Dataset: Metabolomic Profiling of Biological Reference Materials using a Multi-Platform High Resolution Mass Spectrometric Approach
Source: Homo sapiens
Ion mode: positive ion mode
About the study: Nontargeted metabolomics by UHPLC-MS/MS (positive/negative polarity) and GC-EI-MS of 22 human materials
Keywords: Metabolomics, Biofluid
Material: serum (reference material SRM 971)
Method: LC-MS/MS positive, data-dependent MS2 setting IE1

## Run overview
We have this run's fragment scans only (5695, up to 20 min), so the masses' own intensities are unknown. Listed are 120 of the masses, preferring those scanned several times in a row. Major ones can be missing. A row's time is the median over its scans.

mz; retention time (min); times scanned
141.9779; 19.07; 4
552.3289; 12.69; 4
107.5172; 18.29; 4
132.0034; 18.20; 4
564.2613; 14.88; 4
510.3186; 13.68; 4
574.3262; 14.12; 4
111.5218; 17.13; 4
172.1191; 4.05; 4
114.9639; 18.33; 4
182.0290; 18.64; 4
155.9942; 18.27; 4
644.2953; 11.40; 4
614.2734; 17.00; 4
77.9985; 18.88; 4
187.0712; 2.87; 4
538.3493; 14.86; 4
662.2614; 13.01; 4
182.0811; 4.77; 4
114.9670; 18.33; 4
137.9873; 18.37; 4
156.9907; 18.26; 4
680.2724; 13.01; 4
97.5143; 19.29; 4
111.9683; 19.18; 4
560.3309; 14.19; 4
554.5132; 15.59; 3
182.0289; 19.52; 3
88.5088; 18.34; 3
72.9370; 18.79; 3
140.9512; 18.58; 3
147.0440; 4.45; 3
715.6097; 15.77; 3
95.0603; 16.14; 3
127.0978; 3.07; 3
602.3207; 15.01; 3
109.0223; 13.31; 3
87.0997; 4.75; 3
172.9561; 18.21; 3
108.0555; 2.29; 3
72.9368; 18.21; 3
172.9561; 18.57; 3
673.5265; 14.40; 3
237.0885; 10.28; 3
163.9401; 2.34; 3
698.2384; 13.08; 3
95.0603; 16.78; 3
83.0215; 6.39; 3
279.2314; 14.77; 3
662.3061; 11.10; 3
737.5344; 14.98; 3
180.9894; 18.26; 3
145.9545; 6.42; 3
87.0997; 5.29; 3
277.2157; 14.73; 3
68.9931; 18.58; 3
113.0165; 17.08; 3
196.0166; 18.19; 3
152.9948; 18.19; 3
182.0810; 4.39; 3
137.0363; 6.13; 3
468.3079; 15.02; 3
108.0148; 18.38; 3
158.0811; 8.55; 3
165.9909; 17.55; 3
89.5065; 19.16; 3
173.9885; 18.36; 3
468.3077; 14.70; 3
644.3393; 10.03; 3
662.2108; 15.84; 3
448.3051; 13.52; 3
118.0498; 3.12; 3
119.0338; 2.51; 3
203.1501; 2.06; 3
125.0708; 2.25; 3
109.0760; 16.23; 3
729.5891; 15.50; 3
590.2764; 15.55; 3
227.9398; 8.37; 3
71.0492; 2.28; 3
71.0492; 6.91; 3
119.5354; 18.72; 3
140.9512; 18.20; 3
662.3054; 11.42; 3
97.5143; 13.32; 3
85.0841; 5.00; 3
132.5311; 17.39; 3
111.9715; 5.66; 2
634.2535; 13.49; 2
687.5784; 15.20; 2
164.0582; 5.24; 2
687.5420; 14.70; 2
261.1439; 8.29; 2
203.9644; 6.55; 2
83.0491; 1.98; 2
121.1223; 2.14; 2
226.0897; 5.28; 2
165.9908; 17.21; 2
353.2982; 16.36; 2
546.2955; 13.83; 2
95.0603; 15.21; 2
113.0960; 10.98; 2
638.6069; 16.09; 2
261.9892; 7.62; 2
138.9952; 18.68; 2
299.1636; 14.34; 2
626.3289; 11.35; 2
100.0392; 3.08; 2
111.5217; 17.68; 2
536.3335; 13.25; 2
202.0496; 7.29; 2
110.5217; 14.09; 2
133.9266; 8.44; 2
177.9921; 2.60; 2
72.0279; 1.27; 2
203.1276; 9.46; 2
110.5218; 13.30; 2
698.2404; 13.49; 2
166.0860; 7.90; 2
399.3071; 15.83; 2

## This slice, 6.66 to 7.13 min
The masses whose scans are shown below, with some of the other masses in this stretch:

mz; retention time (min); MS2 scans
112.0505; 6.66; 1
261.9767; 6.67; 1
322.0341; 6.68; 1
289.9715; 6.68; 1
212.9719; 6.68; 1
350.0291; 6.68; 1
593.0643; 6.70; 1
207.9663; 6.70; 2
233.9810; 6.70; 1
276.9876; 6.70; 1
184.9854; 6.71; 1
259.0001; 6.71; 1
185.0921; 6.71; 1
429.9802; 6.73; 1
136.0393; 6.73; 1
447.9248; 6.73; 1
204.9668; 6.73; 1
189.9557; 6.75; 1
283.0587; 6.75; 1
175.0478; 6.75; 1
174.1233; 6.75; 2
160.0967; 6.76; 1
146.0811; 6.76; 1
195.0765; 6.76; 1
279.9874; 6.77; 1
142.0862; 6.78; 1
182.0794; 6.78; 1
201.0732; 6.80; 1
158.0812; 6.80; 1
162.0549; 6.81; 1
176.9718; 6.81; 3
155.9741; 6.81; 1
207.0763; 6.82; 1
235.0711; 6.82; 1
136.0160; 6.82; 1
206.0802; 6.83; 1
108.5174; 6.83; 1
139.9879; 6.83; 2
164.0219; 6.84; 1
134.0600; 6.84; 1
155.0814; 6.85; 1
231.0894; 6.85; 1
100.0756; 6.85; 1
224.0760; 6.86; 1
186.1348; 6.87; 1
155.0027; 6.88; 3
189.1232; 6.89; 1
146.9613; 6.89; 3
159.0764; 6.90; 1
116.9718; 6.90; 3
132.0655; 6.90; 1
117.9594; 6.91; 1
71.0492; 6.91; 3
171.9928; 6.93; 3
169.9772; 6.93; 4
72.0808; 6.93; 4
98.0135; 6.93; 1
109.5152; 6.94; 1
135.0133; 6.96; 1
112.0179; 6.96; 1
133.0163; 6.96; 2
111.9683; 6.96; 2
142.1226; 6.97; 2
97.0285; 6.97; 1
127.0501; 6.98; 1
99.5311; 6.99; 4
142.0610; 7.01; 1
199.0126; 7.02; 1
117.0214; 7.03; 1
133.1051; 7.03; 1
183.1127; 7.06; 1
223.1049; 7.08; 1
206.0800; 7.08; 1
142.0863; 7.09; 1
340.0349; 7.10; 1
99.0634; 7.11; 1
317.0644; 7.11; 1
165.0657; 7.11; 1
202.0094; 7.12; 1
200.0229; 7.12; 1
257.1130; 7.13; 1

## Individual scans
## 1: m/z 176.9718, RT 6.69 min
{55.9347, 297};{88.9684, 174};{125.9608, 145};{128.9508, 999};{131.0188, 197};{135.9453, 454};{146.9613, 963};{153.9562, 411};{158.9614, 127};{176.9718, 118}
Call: Likely inorganic or metal-containing ion. (p = 0.80)

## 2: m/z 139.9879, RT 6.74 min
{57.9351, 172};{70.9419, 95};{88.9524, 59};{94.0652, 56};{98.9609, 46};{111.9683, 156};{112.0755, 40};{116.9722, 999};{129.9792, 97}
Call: Likely inorganic or metal-containing ion. (p = 0.80)

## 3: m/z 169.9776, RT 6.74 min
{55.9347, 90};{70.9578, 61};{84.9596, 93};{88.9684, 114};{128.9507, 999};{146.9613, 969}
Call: Likely inorganic or metal-containing ion. (p = 0.80)

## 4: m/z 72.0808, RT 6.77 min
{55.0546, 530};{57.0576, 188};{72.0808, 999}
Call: Ion C4H10N+, likely [M+H]+ of C4H9N; structure open. (p = 0.92).
Peaks:
  55.0546 = C4H7+ loss of NH3
  72.0808 = C4H10N+ (precursor)
Structure candidates, most likely first:
  Pyrrolidine, C1CCNC1 as [M+H]+ (38%)
  1-amino-2-methylpropan-2-ol, CC(C)(O)CN as [M+H-H2O]+ (5%)
  other (57%)

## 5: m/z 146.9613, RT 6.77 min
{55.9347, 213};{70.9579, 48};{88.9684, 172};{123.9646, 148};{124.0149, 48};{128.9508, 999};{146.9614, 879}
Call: Likely inorganic or metal-containing ion. (p = 0.80)

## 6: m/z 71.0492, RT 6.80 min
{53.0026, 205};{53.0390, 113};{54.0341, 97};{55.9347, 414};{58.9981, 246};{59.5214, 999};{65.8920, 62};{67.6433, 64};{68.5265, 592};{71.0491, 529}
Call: Composition C4H7O+; not identified further. Another ion of the same compound would help confirm this. Much of the strong signal is not assigned to this ion.

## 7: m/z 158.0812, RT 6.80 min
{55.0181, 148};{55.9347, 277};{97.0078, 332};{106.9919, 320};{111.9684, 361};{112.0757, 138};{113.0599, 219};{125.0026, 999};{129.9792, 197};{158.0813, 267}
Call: Ion formula probably C7H12NO3+. Much of the strong signal is not assigned to this ion.

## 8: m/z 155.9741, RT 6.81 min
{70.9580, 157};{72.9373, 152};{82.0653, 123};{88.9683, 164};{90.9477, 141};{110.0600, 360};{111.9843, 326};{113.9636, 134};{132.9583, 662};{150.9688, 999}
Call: Likely inorganic or metal-containing ion. (p = 0.80)

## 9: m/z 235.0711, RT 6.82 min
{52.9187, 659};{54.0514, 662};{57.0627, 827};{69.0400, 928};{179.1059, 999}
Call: Ion formula probably C11H11N2O4+. Another ion of the same compound would help confirm this.

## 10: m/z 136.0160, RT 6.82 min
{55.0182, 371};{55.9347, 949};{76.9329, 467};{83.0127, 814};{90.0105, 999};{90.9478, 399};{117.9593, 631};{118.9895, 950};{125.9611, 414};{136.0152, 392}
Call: Mass differences fit NH3 to 118.9895, CH2O2 to 90.0105. Low-mass fragments fit 83.0127 C4H3O2+, 55.0182 C3H3O+.

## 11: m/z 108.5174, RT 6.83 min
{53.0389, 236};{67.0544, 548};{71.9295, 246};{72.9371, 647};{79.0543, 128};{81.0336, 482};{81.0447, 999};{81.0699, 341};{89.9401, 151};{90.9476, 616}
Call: Not annotated.

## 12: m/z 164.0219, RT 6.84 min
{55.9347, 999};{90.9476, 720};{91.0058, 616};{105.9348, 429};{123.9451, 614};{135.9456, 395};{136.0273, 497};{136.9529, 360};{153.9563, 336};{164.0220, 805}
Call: Ion formula probably C4H7ClN3O2+. Another ion of the same compound would help confirm this. Much of the strong signal is not assigned to this ion.

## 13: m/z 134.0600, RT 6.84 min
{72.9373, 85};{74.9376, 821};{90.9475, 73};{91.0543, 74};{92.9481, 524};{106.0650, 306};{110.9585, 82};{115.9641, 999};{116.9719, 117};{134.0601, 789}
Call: Composition C8H8NO+; not identified further. Much of the strong signal is not assigned to this ion.

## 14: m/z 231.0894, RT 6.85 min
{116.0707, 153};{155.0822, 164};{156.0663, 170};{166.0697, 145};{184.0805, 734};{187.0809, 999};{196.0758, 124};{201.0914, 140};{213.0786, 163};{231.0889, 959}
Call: Mass differences fit H2O to 213.0786. Low-mass fragments fit 116.0707 C5H10NO2+.

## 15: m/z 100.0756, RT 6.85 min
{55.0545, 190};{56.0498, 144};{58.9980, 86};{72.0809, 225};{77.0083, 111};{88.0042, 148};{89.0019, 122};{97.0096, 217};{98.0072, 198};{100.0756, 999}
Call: Composition C5H10NO+; not identified further.

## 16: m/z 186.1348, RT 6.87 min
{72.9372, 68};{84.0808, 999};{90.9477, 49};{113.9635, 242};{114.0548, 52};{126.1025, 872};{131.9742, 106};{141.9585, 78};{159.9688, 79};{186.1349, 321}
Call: Ion formula probably C7H16N5O+. (p = 0.63).
Peaks:
  84.0808 = C5H10N+ loss of C2H6N4O
  126.1025 = C6H12N3+ loss of CH4N2O
  186.1349 = C7H16N5O+ (precursor)

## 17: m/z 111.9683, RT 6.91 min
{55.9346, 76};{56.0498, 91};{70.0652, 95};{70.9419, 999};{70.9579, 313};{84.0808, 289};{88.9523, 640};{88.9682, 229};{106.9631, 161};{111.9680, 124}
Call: Likely inorganic or metal-containing ion. (p = 0.80)

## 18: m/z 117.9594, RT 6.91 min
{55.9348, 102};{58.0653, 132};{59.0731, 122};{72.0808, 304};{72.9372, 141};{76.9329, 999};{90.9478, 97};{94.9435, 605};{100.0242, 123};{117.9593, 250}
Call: Likely inorganic or metal-containing ion. (p = 0.80)

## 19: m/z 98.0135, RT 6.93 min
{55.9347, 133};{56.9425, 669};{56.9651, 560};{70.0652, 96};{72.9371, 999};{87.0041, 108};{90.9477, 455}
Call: Likely inorganic or metal-containing ion. (p = 0.80)

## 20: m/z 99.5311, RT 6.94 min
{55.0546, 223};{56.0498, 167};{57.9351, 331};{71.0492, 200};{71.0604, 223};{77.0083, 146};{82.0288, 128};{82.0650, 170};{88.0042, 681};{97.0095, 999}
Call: No annotation.

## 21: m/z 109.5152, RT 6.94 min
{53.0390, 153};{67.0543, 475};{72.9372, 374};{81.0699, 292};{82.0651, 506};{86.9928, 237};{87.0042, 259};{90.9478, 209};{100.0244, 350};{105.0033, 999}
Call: No confident match or formula.

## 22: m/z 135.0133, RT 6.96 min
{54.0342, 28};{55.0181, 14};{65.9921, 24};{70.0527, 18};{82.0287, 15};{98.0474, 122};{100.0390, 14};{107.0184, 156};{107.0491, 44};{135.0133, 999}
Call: Mass differences fit CO to 107.0184. Low-mass fragments fit 55.0181 C3H3O+.

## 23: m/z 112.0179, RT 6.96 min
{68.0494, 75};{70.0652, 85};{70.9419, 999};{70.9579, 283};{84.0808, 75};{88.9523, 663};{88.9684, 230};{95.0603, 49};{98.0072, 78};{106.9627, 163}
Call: Likely inorganic or metal-containing ion. (p = 0.80)

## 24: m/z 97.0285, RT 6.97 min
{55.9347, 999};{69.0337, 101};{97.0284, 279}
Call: Ion formula probably C5H5O2+. Much of the strong signal is not assigned to this ion.

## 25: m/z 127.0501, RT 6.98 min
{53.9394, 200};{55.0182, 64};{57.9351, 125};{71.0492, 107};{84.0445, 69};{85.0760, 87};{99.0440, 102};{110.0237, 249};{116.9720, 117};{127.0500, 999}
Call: Ion C5H7N2O2+, likely [M+H]+ of C5H6N2O2; structure open.

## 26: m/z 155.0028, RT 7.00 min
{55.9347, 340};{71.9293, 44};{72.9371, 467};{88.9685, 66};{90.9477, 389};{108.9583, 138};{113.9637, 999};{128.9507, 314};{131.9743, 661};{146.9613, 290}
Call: Likely inorganic or metal-containing ion. (p = 0.80)

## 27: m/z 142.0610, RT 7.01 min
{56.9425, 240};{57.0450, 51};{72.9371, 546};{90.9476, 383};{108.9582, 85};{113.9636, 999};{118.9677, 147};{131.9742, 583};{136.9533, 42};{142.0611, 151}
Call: Likely inorganic or metal-containing ion. (p = 0.80)

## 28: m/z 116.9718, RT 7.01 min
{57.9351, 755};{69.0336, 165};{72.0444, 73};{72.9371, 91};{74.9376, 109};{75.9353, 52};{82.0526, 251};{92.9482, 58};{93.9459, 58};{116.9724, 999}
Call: Likely inorganic or metal-containing ion. (p = 0.80)

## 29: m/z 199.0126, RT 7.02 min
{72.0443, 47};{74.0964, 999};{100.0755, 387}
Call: No annotation.

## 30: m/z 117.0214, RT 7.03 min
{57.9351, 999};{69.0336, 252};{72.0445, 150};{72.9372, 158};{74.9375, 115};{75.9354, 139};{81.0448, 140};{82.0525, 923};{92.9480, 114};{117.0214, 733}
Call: Ion formula probably C4H6ClN2+.

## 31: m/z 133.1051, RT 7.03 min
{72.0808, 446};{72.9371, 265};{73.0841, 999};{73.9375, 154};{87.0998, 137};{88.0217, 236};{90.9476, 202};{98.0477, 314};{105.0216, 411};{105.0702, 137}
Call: Composition C6H14NO2+; not identified further. The selected precursor is its M+1 isotope peak.

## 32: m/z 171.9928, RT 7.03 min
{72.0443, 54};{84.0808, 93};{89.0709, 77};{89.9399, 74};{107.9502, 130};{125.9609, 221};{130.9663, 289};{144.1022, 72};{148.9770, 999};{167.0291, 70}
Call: Likely inorganic or metal-containing ion. (p = 0.80)

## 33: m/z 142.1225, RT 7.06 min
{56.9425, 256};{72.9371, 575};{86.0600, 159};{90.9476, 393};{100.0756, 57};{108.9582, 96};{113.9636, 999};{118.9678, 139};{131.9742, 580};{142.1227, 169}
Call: Composition C8H16NO+; not identified further. This scan alone may not settle the call. Much of the strong signal is not assigned to this ion.

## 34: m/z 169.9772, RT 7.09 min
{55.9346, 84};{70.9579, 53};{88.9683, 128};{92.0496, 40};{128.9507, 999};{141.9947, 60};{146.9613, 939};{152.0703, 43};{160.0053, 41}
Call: Likely inorganic or metal-containing ion. (p = 0.80)

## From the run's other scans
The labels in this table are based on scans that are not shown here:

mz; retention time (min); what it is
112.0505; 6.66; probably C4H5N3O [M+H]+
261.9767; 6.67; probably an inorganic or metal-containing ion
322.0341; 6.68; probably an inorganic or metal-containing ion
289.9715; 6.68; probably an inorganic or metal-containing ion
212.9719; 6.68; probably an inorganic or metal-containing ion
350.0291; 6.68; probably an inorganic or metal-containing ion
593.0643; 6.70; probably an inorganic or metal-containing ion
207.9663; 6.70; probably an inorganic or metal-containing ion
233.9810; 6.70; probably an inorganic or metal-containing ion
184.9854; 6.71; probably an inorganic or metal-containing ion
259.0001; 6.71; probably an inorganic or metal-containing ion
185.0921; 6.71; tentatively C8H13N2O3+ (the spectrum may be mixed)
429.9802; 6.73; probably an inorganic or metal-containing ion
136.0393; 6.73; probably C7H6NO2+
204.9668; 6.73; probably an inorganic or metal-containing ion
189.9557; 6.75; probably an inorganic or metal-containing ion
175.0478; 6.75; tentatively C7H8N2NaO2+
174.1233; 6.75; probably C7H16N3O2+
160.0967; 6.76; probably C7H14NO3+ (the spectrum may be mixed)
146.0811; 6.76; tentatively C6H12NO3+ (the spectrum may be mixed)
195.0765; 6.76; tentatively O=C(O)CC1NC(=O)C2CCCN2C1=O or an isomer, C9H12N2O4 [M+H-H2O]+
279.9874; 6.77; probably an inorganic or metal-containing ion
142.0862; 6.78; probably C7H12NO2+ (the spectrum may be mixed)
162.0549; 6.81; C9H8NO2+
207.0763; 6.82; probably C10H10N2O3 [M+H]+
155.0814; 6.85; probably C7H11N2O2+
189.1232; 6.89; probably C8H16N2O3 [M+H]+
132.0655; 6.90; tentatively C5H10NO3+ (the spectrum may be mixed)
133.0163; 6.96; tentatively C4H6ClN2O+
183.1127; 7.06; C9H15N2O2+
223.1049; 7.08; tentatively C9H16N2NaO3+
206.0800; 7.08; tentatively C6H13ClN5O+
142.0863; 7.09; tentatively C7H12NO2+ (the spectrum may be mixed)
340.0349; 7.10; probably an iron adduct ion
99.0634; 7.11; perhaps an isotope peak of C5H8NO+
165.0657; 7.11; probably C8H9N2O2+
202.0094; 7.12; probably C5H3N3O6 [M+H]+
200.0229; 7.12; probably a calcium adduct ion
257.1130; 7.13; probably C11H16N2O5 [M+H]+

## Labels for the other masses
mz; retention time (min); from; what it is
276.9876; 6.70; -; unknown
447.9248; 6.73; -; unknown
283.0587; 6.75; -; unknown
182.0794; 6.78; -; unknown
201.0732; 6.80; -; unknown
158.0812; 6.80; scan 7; tentatively C7H12NO3+ (the spectrum may be mixed)
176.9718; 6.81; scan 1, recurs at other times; probably an inorganic or metal-containing ion (perhaps background, or a peak's tail)
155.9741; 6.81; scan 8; probably an inorganic or metal-containing ion
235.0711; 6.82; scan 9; tentatively C11H11N2O4+
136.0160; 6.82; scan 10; unknown
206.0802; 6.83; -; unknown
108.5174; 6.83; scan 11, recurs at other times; unknown (perhaps background, or a peak's tail)
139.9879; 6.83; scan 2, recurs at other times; probably an inorganic or metal-containing ion (perhaps background, or a peak's tail)
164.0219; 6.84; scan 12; tentatively C4H7ClN3O2+ (the spectrum may be mixed)
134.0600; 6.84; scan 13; probably C8H8NO+ (the spectrum may be mixed)
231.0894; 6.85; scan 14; unknown
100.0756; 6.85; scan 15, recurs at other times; probably C5H10NO+ (perhaps background, or a peak's tail)
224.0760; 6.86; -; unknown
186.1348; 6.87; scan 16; tentatively C7H16N5O+
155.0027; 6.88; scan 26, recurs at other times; probably an inorganic or metal-containing ion (perhaps background, or a peak's tail)
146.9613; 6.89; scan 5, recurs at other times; probably an inorganic or metal-containing ion (perhaps background, or a peak's tail)
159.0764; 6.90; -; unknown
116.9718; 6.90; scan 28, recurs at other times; probably an inorganic or metal-containing ion (perhaps background, or a peak's tail)
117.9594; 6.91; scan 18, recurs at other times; probably an inorganic or metal-containing ion (perhaps background, or a peak's tail)
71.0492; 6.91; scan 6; probably C4H7O+ (the spectrum may be mixed)
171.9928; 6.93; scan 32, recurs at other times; probably an inorganic or metal-containing ion (perhaps background, or a peak's tail)
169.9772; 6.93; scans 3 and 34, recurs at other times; probably an inorganic or metal-containing ion (perhaps background, or a peak's tail)
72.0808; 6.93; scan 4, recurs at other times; probably C4H9N [M+H]+ (perhaps background, or a peak's tail)
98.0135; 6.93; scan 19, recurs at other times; probably an inorganic or metal-containing ion (perhaps background, or a peak's tail)
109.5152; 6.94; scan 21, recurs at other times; unknown (perhaps background, or a peak's tail)
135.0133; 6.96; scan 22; unknown
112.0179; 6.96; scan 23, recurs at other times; probably an inorganic or metal-containing ion (perhaps background, or a peak's tail)
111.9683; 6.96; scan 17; probably an inorganic or metal-containing ion
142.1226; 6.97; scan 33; probably C8H16NO+ (the spectrum may be mixed)
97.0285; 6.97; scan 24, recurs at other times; tentatively C5H5O2+ (the spectrum may be mixed) (perhaps background, or a peak's tail)
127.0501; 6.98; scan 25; probably C5H6N2O2 [M+H]+
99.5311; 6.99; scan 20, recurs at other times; unknown (perhaps background, or a peak's tail)
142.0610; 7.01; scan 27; probably an inorganic or metal-containing ion
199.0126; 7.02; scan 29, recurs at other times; unknown (perhaps background, or a peak's tail)
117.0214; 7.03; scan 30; tentatively C4H6ClN2+
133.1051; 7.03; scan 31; perhaps an isotope peak of C6H14NO2+
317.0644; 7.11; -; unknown